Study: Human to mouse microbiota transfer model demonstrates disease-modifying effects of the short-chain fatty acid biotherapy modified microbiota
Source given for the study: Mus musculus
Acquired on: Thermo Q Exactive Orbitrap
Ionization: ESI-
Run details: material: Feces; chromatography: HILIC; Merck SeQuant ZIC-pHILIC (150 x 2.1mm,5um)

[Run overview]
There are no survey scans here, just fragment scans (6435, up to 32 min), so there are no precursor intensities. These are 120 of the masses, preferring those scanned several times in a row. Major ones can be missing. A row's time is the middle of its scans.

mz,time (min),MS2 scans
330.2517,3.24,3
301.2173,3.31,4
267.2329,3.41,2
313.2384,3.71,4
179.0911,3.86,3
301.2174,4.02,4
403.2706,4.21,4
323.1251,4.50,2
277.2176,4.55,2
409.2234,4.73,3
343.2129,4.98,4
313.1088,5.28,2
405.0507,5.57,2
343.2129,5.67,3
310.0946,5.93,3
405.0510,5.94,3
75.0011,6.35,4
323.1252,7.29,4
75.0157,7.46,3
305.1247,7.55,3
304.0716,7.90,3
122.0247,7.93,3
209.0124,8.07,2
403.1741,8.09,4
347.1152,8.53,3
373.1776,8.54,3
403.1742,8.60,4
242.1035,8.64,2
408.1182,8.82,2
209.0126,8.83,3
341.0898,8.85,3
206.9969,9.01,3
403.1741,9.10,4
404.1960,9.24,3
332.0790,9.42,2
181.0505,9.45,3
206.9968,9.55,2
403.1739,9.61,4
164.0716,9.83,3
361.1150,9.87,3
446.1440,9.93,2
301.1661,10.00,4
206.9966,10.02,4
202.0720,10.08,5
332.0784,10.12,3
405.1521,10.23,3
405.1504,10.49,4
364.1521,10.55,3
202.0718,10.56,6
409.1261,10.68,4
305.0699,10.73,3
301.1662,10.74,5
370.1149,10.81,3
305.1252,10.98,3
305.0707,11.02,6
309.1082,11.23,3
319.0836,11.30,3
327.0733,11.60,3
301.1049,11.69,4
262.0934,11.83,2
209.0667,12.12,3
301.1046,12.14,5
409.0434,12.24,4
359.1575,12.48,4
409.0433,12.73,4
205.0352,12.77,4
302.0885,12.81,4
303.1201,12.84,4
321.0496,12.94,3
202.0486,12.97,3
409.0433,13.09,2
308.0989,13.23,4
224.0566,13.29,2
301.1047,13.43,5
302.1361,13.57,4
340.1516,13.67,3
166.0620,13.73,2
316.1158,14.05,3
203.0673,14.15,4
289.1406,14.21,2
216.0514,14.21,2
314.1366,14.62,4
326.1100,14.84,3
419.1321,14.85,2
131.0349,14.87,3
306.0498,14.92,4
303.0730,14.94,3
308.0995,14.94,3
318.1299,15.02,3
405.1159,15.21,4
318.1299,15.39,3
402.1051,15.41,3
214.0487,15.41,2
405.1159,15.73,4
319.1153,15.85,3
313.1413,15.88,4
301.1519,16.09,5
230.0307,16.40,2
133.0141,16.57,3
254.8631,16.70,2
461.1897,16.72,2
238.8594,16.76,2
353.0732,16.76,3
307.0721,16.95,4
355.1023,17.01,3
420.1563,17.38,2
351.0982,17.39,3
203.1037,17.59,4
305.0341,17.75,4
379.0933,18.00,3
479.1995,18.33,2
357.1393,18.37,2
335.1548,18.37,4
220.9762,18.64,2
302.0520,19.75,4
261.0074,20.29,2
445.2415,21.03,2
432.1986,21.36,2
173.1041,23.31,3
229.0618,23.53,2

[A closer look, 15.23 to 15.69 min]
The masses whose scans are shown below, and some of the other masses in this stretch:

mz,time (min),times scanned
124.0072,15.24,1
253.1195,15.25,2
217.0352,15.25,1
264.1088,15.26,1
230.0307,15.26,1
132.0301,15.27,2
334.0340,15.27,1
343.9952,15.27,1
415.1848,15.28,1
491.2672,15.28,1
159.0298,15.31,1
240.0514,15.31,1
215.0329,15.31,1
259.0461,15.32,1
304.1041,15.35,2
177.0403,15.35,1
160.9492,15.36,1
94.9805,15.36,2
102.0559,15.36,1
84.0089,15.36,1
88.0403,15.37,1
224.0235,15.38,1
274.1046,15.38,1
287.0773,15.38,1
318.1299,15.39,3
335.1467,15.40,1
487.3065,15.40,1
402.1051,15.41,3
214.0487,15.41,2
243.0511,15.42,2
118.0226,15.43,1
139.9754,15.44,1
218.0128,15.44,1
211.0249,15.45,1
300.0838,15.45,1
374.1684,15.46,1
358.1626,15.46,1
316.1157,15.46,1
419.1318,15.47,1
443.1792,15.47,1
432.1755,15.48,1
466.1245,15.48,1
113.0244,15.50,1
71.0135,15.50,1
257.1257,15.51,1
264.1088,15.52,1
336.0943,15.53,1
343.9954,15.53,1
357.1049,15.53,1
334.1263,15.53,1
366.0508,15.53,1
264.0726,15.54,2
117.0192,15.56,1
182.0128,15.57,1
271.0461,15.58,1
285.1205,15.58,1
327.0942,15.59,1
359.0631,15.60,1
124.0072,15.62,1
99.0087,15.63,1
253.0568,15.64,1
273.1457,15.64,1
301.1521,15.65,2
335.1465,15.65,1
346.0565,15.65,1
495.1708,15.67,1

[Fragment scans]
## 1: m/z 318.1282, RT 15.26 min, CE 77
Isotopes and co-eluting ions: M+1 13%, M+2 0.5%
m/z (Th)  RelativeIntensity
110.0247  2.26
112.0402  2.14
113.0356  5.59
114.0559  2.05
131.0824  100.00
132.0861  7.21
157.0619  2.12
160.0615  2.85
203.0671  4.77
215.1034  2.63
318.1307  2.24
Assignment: Formula candidates: C16H20N3O2S-, score 0.69. Under C16H20N3O2S-: assigned product ions: 131.0824 C5H11N2O2-, 113.0356 C4H5N2O2-.

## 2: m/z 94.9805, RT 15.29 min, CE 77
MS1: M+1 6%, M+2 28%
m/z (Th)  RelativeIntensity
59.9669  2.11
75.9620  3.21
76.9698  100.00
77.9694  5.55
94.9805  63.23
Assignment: Reads as inorganic or metal-containing ion. This scan alone may not settle the call.

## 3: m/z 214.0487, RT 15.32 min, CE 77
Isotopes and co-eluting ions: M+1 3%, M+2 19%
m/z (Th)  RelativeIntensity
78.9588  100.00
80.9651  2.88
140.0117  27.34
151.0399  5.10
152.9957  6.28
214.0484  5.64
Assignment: Ion formula C5H13NO6P-; adduct and structure open. Likely class: Glycerophospholipids.
Fragment ions: m/z 214.0484 C5H13NO6P- (precursor); m/z 152.9957 C3H6O5P- (C2H7NO lost); m/z 140.0117 C2H7NO4P- (C3H6O2 lost); m/z 78.9588 O3P-

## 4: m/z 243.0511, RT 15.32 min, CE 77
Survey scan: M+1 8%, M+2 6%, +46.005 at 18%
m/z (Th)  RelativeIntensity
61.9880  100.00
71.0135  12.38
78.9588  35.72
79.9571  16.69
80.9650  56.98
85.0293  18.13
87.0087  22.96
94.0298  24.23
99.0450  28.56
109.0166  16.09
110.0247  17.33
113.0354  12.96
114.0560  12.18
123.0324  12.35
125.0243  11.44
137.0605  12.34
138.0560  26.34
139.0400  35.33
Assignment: By mass alone: 139.0400 C7H7O3-, 138.0560 C7H8NO2-, 125.0243 C6H5O3-, 113.0354 C4H5N2O2-, 110.0247 C5H4NO2-, 99.0450 C5H7O2-, 94.0298 C5H4NO-, 87.0087 C3H3O3-, 85.0293 C4H5O2-, 71.0135 C3H3O2-.

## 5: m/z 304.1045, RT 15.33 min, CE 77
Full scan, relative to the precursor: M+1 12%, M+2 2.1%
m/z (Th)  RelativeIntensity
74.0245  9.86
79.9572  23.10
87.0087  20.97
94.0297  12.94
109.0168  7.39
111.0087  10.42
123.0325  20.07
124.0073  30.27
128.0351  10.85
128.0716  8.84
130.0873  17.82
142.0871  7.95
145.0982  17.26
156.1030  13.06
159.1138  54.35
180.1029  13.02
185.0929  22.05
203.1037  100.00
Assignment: By mass alone: 156.1030 C8H14NO2-, 145.0982 C6H13N2O2-, 142.0871 C7H12NO2-, 130.0873 C6H12NO2-, 128.0716 C6H10NO2-, 128.0351 C5H6NO3-, 111.0087 C5H3O3-, 94.0297 C5H4NO-, 87.0087 C3H3O3-, 74.0245 C2H4NO2-.

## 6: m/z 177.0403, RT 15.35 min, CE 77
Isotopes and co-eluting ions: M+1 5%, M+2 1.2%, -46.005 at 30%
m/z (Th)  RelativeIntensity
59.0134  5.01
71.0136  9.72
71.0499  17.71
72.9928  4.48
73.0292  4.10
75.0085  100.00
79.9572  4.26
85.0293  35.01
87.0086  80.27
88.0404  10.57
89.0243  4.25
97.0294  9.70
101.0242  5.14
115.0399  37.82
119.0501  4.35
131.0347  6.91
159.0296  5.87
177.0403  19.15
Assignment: Ion formula C6H9O6-; adduct and structure open.
Fragment ions: m/z 177.0403 C6H9O6- (precursor); m/z 159.0296 C6H7O5- (H2O lost); m/z 131.0347 C5H7O4- (CH2O2 lost); m/z 115.0399 C5H7O3- (CH2O3 lost); m/z 101.0242 C4H5O3- (C2H4O3 lost); m/z 97.0294 C5H5O2- (CH4O4 lost); m/z 89.0243 C3H5O3- (C3H4O3 lost); m/z 87.0086 C3H3O3- (C3H6O3 lost); m/z 85.0293 C4H5O2- (C2H4O4 lost); m/z 75.0085 C2H3O3-; m/z 73.0292 C3H5O2-; m/z 72.9928 C2HO3-; m/z 71.0499 C4H7O-; m/z 71.0136 C3H3O2-; m/z 59.0134 C2H3O2-

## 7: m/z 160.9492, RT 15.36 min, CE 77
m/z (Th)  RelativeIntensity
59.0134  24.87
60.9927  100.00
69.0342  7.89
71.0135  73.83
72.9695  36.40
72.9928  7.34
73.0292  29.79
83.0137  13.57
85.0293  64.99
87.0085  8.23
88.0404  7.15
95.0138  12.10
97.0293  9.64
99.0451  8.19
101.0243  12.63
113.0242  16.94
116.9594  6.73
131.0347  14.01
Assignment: No confident match or formula. The spectrum may be mixed.

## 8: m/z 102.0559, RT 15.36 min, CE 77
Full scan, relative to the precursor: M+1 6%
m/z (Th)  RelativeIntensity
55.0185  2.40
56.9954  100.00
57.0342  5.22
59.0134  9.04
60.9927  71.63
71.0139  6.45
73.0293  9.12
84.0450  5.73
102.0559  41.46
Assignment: Ion C4H8NO2-, likely [M-H]- of C4H9NO2; structure open. Some main peaks are unassigned, so the spectrum may be mixed.

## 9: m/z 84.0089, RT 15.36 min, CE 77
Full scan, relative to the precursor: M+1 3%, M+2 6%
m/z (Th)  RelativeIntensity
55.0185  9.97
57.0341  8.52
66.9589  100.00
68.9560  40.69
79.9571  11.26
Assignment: Unassigned.

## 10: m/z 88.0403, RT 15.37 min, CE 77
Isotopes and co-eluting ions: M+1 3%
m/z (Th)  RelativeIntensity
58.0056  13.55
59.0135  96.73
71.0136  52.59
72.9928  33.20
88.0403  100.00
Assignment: Ion formula C3H6NO2-; adduct and structure open. Possibly formed in the source.
Fragment ions: m/z 88.0403 C3H6NO2- (precursor); m/z 71.0136 C3H3O2- (NH3 lost); m/z 59.0135 C2H3O2- (CH3N lost)

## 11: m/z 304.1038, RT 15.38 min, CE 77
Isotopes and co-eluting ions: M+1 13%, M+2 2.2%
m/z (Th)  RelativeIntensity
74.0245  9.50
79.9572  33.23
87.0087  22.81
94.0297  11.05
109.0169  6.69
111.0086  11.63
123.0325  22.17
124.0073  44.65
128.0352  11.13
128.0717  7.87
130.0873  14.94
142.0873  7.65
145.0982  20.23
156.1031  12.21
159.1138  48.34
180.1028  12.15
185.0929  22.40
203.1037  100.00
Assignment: By mass alone: 156.1031 C8H14NO2-, 145.0982 C6H13N2O2-, 142.0873 C7H12NO2-, 130.0873 C6H12NO2-, 128.0717 C6H10NO2-, 128.0352 C5H6NO3-, 111.0086 C5H3O3-, 94.0297 C5H4NO-, 87.0087 C3H3O3-, 74.0245 C2H4NO2-.

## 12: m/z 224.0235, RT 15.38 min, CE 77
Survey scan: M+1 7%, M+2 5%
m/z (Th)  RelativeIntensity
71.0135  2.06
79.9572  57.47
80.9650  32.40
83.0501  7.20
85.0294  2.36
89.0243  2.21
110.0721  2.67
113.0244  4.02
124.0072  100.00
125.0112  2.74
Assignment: Likely calcium adduct ion: CaC8H10NO4-.

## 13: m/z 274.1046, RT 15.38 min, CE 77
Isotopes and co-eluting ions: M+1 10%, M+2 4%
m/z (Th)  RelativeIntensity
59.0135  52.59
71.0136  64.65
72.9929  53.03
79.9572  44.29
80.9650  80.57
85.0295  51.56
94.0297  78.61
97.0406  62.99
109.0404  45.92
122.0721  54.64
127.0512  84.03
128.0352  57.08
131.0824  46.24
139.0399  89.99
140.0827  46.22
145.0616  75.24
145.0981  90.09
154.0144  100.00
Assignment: Ion C10H16N3O6-, likely [M-H]- of C10H17N3O6; structure open.
Fragment ions: m/z 154.0144 C6H4NO4-; m/z 145.0981 C6H13N2O2-; m/z 145.0616 C5H9N2O3-; m/z 140.0827 C6H10N3O-; m/z 139.0399 C7H7O3-; m/z 131.0824 C5H11N2O2-; m/z 128.0352 C5H6NO3-; m/z 127.0512 C5H7N2O2-; m/z 122.0721 C6H8N3-; m/z 109.0404 C5H5N2O-; m/z 97.0406 C4H5N2O-; m/z 94.0297 C5H4NO-; m/z 85.0295 C4H5O2-; m/z 72.9929 C2HO3-; m/z 71.0136 C3H3O2-; m/z 59.0135 C2H3O2-

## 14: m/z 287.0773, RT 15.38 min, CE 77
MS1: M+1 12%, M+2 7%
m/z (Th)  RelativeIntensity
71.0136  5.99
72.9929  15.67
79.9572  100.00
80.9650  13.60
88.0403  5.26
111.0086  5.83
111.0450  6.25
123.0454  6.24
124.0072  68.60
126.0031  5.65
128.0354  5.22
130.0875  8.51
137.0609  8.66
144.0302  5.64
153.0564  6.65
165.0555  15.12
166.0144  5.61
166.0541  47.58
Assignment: By mass alone: 144.0302 C5H6NO4-, 137.0609 C8H9O2-, 128.0354 C5H6NO3-, 123.0454 C7H7O2-, 111.0450 C6H7O2-, 111.0086 C5H3O3-, 88.0403 C3H6NO2-, 72.9929 C2HO3-, 71.0136 C3H3O2-.

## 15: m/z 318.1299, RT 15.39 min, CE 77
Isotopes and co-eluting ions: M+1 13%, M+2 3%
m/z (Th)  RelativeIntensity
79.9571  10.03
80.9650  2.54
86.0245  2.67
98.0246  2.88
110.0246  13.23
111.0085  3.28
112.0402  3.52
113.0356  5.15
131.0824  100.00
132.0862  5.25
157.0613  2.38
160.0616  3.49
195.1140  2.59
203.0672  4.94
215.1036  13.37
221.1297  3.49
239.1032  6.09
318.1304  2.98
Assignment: Ion formula probably C12H20N3O7-.
Fragment ions: m/z 318.1304 C12H20N3O7- (precursor); m/z 239.1032 C11H15N2O4- (CH5NO3 lost); m/z 215.1036 C9H15N2O4-; m/z 203.0672 C7H11N2O5-; m/z 131.0824 C5H11N2O2-; m/z 113.0356 C4H5N2O2-; m/z 110.0246 C5H4NO2-

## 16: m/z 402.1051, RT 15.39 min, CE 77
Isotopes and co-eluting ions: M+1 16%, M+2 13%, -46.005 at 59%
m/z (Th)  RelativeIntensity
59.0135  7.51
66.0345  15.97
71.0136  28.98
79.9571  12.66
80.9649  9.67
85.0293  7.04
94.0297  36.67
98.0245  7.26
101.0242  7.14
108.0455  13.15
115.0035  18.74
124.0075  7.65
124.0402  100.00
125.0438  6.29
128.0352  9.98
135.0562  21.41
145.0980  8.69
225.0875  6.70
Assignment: By mass alone: 145.0980 C6H13N2O2-, 128.0352 C5H6NO3-, 124.0402 C6H6NO2-, 115.0035 C4H3O4-, 108.0455 C6H6NO-, 101.0242 C4H5O3-, 98.0245 C4H4NO2-, 94.0297 C5H4NO-, 85.0293 C4H5O2-, 71.0136 C3H3O2-, 66.0345 C4H4N-, 59.0135 C2H3O2-. Formula candidates: C17H16N5O7-, score 0.38.

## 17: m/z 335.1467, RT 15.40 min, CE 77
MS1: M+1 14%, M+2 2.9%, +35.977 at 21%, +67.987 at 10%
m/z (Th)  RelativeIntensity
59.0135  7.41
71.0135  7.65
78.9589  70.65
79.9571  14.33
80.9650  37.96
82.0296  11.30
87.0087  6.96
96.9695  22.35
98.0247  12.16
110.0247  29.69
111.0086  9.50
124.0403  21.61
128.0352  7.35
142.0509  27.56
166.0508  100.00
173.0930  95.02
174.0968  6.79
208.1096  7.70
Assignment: Mass differences fit C6H10O5 to 173.0930. By mass alone: 173.0930 C7H13N2O3-, 142.0509 C6H8NO3-, 128.0352 C5H6NO3-, 124.0403 C6H6NO2-, 111.0086 C5H3O3-, 110.0247 C5H4NO2-, 98.0247 C4H4NO2-, 87.0087 C3H3O3-, 82.0296 C4H4NO-, 71.0135 C3H3O2-, 59.0135 C2H3O2-.

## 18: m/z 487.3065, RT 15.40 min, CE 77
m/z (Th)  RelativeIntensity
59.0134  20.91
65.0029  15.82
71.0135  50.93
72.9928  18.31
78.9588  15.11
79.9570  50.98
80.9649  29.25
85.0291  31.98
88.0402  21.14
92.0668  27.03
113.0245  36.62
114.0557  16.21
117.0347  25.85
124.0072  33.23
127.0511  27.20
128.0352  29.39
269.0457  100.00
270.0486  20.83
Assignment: By mass alone: 128.0352 C5H6NO3-, 127.0511 C5H7N2O2-, 114.0557 C5H8NO2-, 113.0245 C5H5O3-, 88.0402 C3H6NO2-, 85.0291 C4H5O2-, 72.9928 C2HO3-, 71.0135 C3H3O2-, 59.0134 C2H3O2-. Commonly read as 113.0245 (hexuronic acid or hexose fragment), though other structures fit. The spectrum may be mixed.

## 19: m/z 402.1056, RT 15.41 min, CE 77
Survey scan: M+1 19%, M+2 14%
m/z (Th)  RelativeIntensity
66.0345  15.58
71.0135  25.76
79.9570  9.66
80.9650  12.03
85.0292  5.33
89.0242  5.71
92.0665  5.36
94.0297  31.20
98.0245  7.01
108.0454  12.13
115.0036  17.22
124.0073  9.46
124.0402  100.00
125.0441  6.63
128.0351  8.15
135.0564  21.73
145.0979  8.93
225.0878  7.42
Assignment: By mass alone: 145.0979 C6H13N2O2-, 128.0351 C5H6NO3-, 124.0402 C6H6NO2-, 115.0036 C4H3O4-, 108.0454 C6H6NO-, 98.0245 C4H4NO2-, 94.0297 C5H4NO-, 89.0242 C3H5O3-, 85.0292 C4H5O2-, 71.0135 C3H3O2-, 66.0345 C4H4N-. Formula candidates: C17H16N5O7-, score 0.36.

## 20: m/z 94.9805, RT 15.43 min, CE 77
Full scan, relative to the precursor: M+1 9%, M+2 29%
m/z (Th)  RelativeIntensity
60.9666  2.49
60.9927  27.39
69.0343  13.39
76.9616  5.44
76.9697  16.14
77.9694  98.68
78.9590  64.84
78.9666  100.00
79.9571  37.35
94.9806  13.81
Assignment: Reads as inorganic or metal-containing ion.

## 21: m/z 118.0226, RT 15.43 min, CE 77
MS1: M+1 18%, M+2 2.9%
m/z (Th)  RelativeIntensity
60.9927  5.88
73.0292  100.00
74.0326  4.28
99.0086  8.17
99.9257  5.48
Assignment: Not annotated.

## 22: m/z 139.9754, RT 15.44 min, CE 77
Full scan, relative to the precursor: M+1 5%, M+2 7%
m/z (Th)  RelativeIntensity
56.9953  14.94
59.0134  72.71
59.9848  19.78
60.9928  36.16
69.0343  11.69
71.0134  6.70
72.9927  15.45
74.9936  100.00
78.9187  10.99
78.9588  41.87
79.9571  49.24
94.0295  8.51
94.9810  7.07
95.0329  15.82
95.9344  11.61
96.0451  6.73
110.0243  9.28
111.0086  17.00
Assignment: By mass alone: 72.9927 C2HO3-, 59.0134 C2H3O2-.

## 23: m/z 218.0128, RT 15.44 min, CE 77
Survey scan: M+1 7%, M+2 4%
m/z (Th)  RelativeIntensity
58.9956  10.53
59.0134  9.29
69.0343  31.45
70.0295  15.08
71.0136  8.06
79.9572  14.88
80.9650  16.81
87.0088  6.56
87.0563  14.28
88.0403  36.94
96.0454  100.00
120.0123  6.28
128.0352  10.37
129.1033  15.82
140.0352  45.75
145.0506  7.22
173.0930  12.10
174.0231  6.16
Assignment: Ion C7H8NO5S-, likely [M-H]- of C7H9NO5S; structure open.
Fragment ions: m/z 174.0231 C6H8NO3S- (CO2 lost); m/z 140.0352 C6H6NO3- (CH2O2S lost); m/z 128.0352 C5H6NO3- (C2H2O2S lost); m/z 120.0123 C3H6NO2S- (C4H2O3 lost); m/z 96.0454 C5H6NO-; m/z 88.0403 C3H6NO2-; m/z 87.0088 C3H3O3-; m/z 80.9650 HO3S-; m/z 71.0136 C3H3O2-; m/z 70.0295 C3H4NO-; m/z 69.0343 C4H5O-; m/z 59.0134 C2H3O2-; m/z 58.9956 C2H3S-
Chance of each structure for C7H9NO5S [M-H]-: O=C(O)C=CC(=O)NC(CS)C(=O)O (in silico) 19%; 3-sulfanyl-2-(2,3,4-trioxobutylamino)propanoic acid, O=CC(=O)C(=O)CNC(CS)C(=O)O 3%; other 78%

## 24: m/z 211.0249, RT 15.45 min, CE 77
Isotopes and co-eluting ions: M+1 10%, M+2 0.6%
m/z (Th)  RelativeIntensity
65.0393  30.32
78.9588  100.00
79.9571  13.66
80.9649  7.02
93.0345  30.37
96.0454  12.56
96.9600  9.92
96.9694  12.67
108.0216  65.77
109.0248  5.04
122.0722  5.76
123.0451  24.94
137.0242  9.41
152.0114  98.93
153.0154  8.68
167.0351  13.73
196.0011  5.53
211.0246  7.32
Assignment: Ion C9H7O6-, likely [M-H]- of C9H8O6; structure open. Likely class: Benzene and substituted derivatives.
Fragment ions: m/z 211.0246 C9H7O6- (precursor); m/z 167.0351 C8H7O4- (CO2 lost); m/z 152.0114 C7H4O4-•; m/z 137.0242 C7H5O3- (C2H2O3 lost); m/z 123.0451 C7H7O2- (C2O4 lost); m/z 108.0216 C6H4O2-•; m/z 93.0345 C6H5O-; m/z 65.0393 C5H5-
Chance of each structure for C9H8O6 [M-H]-: 5-Carboxyvanillic acid, COc1cc(C(=O)O)cc(C(=O)O)c1O 14%; COc1cc(C(=O)O)c(O)c2c1OCO2 5%; other 81%

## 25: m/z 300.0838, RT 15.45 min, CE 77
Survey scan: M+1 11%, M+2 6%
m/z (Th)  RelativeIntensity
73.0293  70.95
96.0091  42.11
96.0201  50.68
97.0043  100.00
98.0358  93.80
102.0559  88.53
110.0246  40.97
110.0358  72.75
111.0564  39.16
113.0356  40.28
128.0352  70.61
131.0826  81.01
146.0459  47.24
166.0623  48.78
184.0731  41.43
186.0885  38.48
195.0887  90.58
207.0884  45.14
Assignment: Ion formula probably C11H14N3O7-.
Fragment ions: m/z 186.0885 C7H12N3O3-; m/z 184.0731 C7H10N3O3-; m/z 166.0623 C7H8N3O2-; m/z 146.0459 C5H8NO4-; m/z 131.0826 C5H11N2O2-; m/z 128.0352 C5H6NO3-; m/z 113.0356 C4H5N2O2-; m/z 111.0564 C5H7N2O-; m/z 110.0358 C4H4N3O-; m/z 110.0246 C5H4NO2-; m/z 102.0559 C4H8NO2-; m/z 98.0358 C3H4N3O-; m/z 97.0043 C3HN2O2-; m/z 96.0201 C3H2N3O-; m/z 96.0091 C4H2NO2-; m/z 73.0293 C3H5O2-

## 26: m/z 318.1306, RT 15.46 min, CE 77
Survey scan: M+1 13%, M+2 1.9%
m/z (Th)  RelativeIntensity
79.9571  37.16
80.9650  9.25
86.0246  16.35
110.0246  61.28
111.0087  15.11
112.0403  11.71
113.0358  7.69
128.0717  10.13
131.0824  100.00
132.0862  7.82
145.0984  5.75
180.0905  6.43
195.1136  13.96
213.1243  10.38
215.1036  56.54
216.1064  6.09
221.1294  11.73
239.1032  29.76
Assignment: Ion formula C12H20N3O7-; adduct and structure open.
Fragment ions: m/z 239.1032 C11H15N2O4- (CH5NO3 lost); m/z 215.1036 C9H15N2O4-; m/z 213.1243 C10H17N2O3-; m/z 195.1136 C10H15N2O2-; m/z 145.0984 C6H13N2O2-; m/z 131.0824 C5H11N2O2-; m/z 128.0717 C6H10NO2-; m/z 113.0358 C4H5N2O2-; m/z 112.0403 C5H6NO2-; m/z 111.0087 C5H3O3-; m/z 110.0246 C5H4NO2-; m/z 86.0246 C3H4NO2-

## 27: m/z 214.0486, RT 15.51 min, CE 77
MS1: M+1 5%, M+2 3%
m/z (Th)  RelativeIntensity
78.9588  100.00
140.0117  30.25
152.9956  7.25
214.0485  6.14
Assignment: Ion formula C5H13NO6P-; adduct and structure open. Likely class: Glycerophospholipids.
Fragment ions: m/z 214.0485 C5H13NO6P- (precursor); m/z 152.9956 C3H6O5P- (C2H7NO lost); m/z 140.0117 C2H7NO4P- (C3H6O2 lost); m/z 78.9588 O3P-

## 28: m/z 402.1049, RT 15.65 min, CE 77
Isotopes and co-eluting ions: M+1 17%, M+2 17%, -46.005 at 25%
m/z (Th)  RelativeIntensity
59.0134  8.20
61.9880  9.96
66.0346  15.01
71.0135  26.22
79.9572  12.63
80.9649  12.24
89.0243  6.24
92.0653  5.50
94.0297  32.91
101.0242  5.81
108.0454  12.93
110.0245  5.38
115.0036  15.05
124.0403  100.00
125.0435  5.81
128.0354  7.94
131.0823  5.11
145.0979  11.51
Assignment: By mass alone: 145.0979 C6H13N2O2-, 131.0823 C5H11N2O2-, 128.0354 C5H6NO3-, 124.0403 C6H6NO2-, 115.0036 C4H3O4-, 110.0245 C5H4NO2-, 108.0454 C6H6NO-, 101.0242 C4H5O3-, 94.0297 C5H4NO-, 89.0243 C3H5O3-, 71.0135 C3H3O2-, 66.0346 C4H4N-, 59.0134 C2H3O2-. Formula candidates: C17H16N5O7-, score 0.21.

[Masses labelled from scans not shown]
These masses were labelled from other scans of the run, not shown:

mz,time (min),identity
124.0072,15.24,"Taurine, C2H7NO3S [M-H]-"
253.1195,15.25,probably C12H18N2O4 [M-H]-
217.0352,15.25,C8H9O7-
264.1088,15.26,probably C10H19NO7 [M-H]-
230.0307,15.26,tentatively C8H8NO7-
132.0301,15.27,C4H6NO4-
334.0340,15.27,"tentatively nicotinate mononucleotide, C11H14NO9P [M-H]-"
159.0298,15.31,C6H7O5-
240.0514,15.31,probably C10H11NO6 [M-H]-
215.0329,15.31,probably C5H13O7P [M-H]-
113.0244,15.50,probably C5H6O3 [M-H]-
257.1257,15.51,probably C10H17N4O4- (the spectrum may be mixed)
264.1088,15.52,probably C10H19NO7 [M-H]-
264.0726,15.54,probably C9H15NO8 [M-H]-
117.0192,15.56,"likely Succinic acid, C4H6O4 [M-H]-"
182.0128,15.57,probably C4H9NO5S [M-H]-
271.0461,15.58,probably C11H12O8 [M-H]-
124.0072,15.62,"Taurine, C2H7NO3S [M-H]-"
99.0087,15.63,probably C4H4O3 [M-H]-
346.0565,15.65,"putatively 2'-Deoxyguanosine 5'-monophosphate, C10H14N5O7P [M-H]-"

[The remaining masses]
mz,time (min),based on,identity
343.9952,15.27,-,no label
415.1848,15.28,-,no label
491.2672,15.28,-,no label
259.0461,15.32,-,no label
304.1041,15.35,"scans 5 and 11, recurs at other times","no label (perhaps background, or a peak's tail)"
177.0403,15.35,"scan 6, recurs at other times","C6H9O6- (perhaps background, or a peak's tail)"
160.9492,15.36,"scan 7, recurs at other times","no label (perhaps background, or a peak's tail)"
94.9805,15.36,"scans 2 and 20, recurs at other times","probably an inorganic or metal-containing ion (perhaps background, or a peak's tail)"
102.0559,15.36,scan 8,probably C4H9NO2 [M-H]- (the spectrum may be mixed)
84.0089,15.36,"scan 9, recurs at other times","no label (perhaps background, or a peak's tail)"
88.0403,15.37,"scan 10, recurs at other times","C3H6NO2- (perhaps background, or a peak's tail)"
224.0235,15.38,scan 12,probably a calcium adduct ion
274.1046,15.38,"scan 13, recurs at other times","probably C10H17N3O6 [M-H]- (perhaps background, or a peak's tail)"
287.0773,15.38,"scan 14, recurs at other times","no label (perhaps background, or a peak's tail)"
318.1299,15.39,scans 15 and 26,tentatively C12H20N3O7-
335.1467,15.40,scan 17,no label
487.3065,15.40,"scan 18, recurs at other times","no label (perhaps background, or a peak's tail)"
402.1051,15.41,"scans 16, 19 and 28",no label
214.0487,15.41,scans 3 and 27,C5H13NO6P-
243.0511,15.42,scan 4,no label
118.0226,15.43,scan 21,no label
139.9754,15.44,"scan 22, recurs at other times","no label (perhaps background, or a peak's tail)"
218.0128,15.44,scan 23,probably C7H9NO5S [M-H]-
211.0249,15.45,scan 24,probably C9H8O6 [M-H]-
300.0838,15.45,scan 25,tentatively C11H14N3O7-
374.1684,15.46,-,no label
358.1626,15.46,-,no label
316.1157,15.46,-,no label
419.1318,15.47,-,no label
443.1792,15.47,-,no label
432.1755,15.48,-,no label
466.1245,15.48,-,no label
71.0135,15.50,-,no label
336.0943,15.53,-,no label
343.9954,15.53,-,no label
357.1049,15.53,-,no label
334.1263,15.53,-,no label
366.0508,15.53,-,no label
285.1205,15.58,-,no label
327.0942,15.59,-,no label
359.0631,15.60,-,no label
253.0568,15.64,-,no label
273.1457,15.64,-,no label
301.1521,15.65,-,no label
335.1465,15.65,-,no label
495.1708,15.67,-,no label